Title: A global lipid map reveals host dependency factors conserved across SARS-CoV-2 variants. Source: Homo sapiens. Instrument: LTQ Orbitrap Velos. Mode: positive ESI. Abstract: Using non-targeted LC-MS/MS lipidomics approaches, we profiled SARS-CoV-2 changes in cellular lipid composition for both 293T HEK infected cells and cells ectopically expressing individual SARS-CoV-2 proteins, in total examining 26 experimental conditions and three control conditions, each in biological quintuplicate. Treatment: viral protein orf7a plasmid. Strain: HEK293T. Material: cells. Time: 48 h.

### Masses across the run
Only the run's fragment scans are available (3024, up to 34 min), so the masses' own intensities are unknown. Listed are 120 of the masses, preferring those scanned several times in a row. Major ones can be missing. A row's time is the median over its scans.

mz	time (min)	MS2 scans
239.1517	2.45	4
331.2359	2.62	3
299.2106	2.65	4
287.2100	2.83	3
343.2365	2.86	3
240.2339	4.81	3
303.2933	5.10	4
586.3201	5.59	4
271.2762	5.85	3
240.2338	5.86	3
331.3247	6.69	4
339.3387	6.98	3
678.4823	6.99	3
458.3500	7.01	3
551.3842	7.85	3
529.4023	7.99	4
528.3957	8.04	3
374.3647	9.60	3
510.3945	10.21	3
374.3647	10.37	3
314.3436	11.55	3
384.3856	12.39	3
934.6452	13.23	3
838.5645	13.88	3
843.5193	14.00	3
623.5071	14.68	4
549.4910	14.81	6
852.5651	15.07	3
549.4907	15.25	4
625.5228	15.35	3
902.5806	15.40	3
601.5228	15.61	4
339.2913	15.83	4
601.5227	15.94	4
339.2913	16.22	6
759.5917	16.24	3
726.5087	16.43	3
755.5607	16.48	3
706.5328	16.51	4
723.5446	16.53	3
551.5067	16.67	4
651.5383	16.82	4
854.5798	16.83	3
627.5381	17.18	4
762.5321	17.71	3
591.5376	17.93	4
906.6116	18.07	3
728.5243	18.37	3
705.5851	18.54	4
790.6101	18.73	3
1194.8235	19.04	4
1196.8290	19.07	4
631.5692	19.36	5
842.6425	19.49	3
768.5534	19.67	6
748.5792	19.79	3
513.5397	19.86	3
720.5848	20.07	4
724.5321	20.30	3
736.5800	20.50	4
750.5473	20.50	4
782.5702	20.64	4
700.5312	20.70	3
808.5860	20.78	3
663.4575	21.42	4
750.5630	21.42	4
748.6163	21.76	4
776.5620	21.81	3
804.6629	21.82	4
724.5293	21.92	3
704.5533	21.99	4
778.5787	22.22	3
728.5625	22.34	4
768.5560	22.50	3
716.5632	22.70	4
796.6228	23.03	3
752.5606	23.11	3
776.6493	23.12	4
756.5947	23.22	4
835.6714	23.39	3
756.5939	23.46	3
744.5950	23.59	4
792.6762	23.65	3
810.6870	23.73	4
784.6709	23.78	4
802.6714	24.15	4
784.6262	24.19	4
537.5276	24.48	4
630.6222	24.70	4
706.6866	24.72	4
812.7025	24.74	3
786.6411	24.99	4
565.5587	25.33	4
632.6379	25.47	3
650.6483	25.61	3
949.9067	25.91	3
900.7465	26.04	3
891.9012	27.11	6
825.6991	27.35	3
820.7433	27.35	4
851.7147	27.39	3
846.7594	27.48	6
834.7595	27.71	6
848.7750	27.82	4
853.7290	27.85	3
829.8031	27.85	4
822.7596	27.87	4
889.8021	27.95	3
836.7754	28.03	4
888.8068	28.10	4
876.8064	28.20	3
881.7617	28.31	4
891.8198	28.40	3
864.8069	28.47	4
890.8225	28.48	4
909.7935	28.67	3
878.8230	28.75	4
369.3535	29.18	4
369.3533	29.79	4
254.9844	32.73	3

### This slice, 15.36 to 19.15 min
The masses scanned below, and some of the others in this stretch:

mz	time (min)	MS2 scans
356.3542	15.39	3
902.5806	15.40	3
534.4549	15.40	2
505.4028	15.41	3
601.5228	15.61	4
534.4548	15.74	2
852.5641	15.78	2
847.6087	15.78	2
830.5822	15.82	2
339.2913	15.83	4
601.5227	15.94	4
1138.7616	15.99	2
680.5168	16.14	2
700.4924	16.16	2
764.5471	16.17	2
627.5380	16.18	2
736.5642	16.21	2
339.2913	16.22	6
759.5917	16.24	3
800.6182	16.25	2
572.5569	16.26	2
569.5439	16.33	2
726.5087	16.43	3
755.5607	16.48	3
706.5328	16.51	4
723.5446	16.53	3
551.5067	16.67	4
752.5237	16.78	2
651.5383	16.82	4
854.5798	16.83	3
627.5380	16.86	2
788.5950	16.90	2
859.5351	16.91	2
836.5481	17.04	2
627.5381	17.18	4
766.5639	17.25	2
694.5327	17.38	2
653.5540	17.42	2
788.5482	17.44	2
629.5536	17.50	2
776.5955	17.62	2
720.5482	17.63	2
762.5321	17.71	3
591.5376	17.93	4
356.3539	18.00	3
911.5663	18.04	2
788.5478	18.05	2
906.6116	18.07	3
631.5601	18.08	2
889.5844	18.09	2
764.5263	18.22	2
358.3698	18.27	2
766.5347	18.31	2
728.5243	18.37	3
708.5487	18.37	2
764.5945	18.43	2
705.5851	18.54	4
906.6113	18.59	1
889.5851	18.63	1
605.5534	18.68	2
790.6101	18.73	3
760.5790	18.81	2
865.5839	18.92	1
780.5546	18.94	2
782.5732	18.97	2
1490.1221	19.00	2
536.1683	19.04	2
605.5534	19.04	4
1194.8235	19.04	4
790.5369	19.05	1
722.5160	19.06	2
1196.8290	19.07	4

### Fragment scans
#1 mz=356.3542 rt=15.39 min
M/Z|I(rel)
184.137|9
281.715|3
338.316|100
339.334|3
Tentative composition C22H46NO2+.

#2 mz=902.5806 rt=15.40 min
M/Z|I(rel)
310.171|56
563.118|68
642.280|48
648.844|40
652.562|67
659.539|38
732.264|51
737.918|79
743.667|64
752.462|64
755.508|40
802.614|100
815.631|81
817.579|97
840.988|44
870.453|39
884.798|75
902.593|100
Tentative composition C47H85NO13P+. This scan alone may not settle the call. Some main peaks are unassigned, so the spectrum may be mixed.

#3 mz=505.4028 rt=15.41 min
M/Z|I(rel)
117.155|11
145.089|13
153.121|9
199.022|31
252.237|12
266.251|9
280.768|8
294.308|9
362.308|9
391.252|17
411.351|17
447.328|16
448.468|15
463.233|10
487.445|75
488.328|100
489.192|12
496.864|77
Tentative composition C30H53N2O4+. This scan alone may not settle the call. Some main peaks are unassigned, so the spectrum may be mixed.

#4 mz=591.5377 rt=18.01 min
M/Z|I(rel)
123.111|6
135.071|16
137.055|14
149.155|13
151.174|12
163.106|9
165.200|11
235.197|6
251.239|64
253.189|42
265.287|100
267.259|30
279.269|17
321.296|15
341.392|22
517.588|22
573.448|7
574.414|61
Tentative composition C38H71O4+. Some main peaks are unassigned, so the spectrum may be mixed.

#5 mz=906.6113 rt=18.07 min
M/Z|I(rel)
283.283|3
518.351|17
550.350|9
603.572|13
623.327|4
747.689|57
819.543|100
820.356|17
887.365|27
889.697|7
Tentative composition C47H89NO13P+.

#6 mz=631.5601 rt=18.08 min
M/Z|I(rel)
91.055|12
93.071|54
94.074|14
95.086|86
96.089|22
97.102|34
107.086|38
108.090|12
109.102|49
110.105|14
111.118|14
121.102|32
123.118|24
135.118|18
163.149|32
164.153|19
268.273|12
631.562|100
Small ions: 163.149 C12H19+, 135.118 C10H15+, 123.118 C9H15+, 121.102 C9H13+, 111.118 C8H15+, 109.102 C8H13+, 107.086 C8H11+, 97.102 C7H13+, 95.086 C7H11+, 93.071 C7H9+, 91.055 C7H7+. Candidate ion formulas, none certain: C43H71N2O+ 0.09.

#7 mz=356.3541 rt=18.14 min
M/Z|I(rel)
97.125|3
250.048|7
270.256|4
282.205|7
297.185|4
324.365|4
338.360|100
Composition C22H46NO2+; not identified further. Some main peaks are unassigned, so the spectrum may be mixed.

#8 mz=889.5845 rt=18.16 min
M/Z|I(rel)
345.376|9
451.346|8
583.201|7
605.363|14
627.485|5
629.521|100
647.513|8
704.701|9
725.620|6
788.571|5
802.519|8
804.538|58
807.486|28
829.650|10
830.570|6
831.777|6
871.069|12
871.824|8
Tentative composition C47H86O13P+. This scan alone may not settle the call.

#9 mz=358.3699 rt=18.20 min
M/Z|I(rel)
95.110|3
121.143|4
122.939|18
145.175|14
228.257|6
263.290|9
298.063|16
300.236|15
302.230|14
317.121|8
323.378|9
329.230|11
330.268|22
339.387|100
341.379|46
Tentative composition C22H48NO2+.

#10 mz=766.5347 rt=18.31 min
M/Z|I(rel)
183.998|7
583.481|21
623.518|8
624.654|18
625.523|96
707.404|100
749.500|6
Tentative composition C43H75NO8P+. The selected precursor is its M+2 isotope peak.

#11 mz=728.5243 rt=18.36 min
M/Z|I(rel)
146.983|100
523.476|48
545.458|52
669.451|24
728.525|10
Ion C38H76NNaO8P+, likely [M+Na]+ of C38H76NO8P; structure open. Likely class: Glycerophospholipids.
Assigned peaks:
  728.525 C38H76NNaO8P+ (precursor)
  669.451 C35H67NaO8P+ loss of C3H9N
  545.458 C33H62NaO4+ loss of C5H14NO4P
  523.476 C33H63O4+
  146.983 C2H5NaO4P+

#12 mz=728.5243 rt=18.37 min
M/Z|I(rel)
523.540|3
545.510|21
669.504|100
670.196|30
Composition C38H76NNaO8P+; not identified further. This scan alone may not settle the call.

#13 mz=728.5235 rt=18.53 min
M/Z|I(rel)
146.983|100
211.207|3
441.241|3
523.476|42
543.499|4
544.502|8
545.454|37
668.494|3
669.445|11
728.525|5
Ion C38H76NNaO8P+, likely [M+Na]+ of C38H76NO8P; structure open. Likely class: Glycerophospholipids.
Assigned peaks:
  728.525 C38H76NNaO8P+ (precursor)
  523.476 C33H63O4+
  146.983 C2H5NaO4P+

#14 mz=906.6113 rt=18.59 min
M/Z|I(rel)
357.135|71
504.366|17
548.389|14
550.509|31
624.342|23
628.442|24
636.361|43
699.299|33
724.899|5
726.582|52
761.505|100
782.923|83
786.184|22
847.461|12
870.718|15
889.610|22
Tentative composition C47H89NO13P+.

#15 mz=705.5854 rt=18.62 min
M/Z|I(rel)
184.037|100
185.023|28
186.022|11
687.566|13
Tentative composition C47H77O4+. This scan alone may not settle the call. Some main peaks are unassigned, so the spectrum may be mixed.

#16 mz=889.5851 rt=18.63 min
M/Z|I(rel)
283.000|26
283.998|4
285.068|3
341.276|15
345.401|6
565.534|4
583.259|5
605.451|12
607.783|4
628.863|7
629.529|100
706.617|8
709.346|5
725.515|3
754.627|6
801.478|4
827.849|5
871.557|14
A weak lead: PI 38:3, C47H85O13P, [M+H]+. This scan alone may not settle the call.
Assigned peaks:
  629.529 C37H74O5P+

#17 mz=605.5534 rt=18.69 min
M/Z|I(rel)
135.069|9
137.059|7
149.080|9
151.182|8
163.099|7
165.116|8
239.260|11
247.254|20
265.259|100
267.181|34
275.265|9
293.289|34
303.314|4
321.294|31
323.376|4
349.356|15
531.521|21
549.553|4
Tentative composition C39H73O4+. Some main peaks are unassigned, so the spectrum may be mixed.

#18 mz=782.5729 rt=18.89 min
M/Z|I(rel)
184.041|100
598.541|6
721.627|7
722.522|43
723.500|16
A weak lead: PC 36:4, C44H80NO8P, [M+H]+.
Assigned peaks:
  723.500 C41H72O8P+ loss of C3H9N
  184.041 C11H6NO2+

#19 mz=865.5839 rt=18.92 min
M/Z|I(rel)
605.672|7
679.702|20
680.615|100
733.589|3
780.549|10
Tentative composition C45H86O13P+. Another ion of the same compound would help confirm this.

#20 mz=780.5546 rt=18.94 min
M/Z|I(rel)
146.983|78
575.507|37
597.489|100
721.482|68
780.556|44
Ion C42H80NNaO8P+, likely [M+Na]+ of C42H80NO8P; structure open. Likely class: Glycerophospholipids.
Assigned peaks:
  780.556 C42H80NNaO8P+ (precursor)
  721.482 C39H71NaO8P+ loss of C3H9N
  575.507 C37H67O4+
  146.983 C2H5NaO4P+

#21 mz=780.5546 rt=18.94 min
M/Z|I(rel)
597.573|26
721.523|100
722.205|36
Ion C42H80NNaO8P+, likely [M+Na]+ of C42H80NO8P; structure open. Likely class: Glycerophospholipids. This scan alone may not settle the call.
Assigned peaks:
  721.523 C42H74O7P+

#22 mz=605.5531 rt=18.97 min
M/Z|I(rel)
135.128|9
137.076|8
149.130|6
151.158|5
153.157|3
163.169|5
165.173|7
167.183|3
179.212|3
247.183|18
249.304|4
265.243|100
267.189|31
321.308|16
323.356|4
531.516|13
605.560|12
Tentative composition C39H73O4+. Some main peaks are unassigned, so the spectrum may be mixed.

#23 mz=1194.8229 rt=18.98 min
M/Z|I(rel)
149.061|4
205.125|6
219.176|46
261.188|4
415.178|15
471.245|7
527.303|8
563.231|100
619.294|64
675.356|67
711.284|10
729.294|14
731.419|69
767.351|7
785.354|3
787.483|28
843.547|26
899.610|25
Tentative composition C73H112NO12+.
Assigned peaks:
  899.610 C56H83O9+
  843.547 C52H75O9+
  787.483 C48H67O9+
  731.419 C44H59O9+
  729.294 C41H45O12+
  675.356 C40H51O9+
  471.245 C20H39O12+
  415.178 C23H27O7+
  219.176 C15H23O+

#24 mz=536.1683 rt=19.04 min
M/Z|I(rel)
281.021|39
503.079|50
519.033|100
Likely siloxane background ion. This scan alone may not settle the call.

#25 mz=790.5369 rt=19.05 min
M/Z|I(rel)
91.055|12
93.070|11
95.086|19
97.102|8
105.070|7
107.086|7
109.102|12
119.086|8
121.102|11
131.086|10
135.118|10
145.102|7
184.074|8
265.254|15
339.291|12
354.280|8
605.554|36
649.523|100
Small ions: 145.102 C11H13+, 135.118 C10H15+, 131.086 C10H11+, 121.102 C9H13+, 119.086 C9H11+, 109.102 C8H13+, 107.086 C8H11+, 105.070 C8H9+, 97.102 C7H13+, 95.086 C7H11+, 93.070 C7H9+, 91.055 C7H7+.

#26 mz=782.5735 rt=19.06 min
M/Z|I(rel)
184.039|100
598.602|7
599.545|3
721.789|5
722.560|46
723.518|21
A weak lead: PC 36:4, C44H80NO8P, [M+H]+.
Assigned peaks:
  184.039 C4H11NO5P+

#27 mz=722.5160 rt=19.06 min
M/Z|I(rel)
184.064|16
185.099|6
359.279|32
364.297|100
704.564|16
Tentative composition C41H73NO7P+. This scan alone may not settle the call.

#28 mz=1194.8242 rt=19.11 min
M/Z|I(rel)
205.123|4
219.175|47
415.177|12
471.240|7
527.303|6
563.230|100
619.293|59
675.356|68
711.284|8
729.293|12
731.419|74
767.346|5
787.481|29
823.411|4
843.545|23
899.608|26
Tentative composition C73H112NO12+.
Assigned peaks:
  899.608 C56H83O9+
  843.545 C52H75O9+
  787.481 C48H67O9+
  731.419 C44H59O9+
  729.293 C41H45O12+
  675.356 C40H51O9+
  471.240 C27H35O7+
  415.177 C23H27O7+
  219.175 C15H23O+
  205.123 C13H17O2+

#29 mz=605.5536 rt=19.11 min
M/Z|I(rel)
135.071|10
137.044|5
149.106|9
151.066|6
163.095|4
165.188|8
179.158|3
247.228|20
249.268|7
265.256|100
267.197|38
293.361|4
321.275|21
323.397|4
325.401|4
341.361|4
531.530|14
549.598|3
Tentative composition C39H73O4+. Some main peaks are unassigned, so the spectrum may be mixed.

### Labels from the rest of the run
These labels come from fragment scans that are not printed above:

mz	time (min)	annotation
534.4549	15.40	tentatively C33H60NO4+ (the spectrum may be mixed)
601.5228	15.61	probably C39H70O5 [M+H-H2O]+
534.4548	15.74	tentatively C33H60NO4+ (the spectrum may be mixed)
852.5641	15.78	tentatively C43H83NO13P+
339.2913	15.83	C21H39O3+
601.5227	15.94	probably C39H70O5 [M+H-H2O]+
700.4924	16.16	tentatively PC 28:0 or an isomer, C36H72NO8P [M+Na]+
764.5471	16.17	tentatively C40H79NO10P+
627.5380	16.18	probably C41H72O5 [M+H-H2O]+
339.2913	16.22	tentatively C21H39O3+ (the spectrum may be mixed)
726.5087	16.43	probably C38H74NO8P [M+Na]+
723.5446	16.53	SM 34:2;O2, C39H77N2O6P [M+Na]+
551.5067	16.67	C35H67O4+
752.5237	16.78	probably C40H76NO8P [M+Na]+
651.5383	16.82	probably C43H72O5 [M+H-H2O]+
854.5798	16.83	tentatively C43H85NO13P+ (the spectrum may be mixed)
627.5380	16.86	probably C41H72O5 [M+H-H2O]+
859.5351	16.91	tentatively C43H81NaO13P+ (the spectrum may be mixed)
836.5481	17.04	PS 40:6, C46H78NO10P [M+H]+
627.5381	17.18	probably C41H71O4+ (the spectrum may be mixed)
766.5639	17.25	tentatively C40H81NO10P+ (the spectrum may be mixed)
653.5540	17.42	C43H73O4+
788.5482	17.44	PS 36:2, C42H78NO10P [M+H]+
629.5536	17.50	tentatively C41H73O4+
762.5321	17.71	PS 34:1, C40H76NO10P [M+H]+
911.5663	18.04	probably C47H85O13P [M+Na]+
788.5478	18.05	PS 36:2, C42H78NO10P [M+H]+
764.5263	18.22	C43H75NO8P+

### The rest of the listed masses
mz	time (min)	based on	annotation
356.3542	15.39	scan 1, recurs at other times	tentatively C22H46NO2+ (perhaps background, or a peak's tail)
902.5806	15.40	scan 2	tentatively C47H85NO13P+ (the spectrum may be mixed)
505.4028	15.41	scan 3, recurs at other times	tentatively C30H53N2O4+ (the spectrum may be mixed) (perhaps background, or a peak's tail)
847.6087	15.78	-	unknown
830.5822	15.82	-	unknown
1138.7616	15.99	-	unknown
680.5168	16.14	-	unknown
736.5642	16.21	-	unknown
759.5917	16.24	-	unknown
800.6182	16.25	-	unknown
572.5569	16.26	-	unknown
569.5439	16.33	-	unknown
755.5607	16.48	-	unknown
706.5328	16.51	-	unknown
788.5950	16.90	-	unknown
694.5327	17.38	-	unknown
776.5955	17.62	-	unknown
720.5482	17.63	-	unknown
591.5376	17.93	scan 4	tentatively C38H71O4+ (the spectrum may be mixed)
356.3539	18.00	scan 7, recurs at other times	probably C22H46NO2+ (the spectrum may be mixed) (perhaps background, or a peak's tail)
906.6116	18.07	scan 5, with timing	probably [M+NH4]+ of the molecule that gives 911.5663 (C47H85O13P)
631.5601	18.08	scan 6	unknown
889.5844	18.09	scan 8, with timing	probably [M+H]+ of the molecule that gives 911.5663 (C47H85O13P)
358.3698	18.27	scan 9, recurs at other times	tentatively C22H48NO2+ (perhaps background, or a peak's tail)
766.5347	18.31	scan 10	perhaps an isotope peak of C43H75NO8P+
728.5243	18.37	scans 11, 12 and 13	probably C38H76NO8P [M+Na]+
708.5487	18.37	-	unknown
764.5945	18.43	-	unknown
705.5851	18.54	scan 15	tentatively C47H77O4+ (the spectrum may be mixed)
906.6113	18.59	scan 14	tentatively C47H89NO13P+
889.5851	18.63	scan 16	tentatively PI 38:3, C47H85O13P [M+H]+
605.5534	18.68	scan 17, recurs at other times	tentatively C39H73O4+ (the spectrum may be mixed) (perhaps background, or a peak's tail)
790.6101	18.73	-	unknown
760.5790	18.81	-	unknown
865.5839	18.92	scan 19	tentatively C45H86O13P+
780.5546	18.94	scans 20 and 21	probably C42H80NO8P [M+Na]+
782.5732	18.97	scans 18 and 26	tentatively PC 36:4, C44H80NO8P [M+H]+
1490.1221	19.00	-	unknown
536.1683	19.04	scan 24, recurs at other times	probably a siloxane background ion (perhaps background, or a peak's tail)
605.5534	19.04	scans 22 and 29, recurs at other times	tentatively C39H73O4+ (the spectrum may be mixed) (perhaps background, or a peak's tail)
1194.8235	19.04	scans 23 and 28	tentatively C73H112NO12+
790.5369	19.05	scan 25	unknown
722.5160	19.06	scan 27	tentatively C41H73NO7P+
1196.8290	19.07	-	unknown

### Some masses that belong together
- At 18.04 min, 3 masses probably come from one molecule, C47H85O13P: 911.5663 [M+Na]+, 889.5844 [M+H]+ and 906.6116 [M+NH4]+.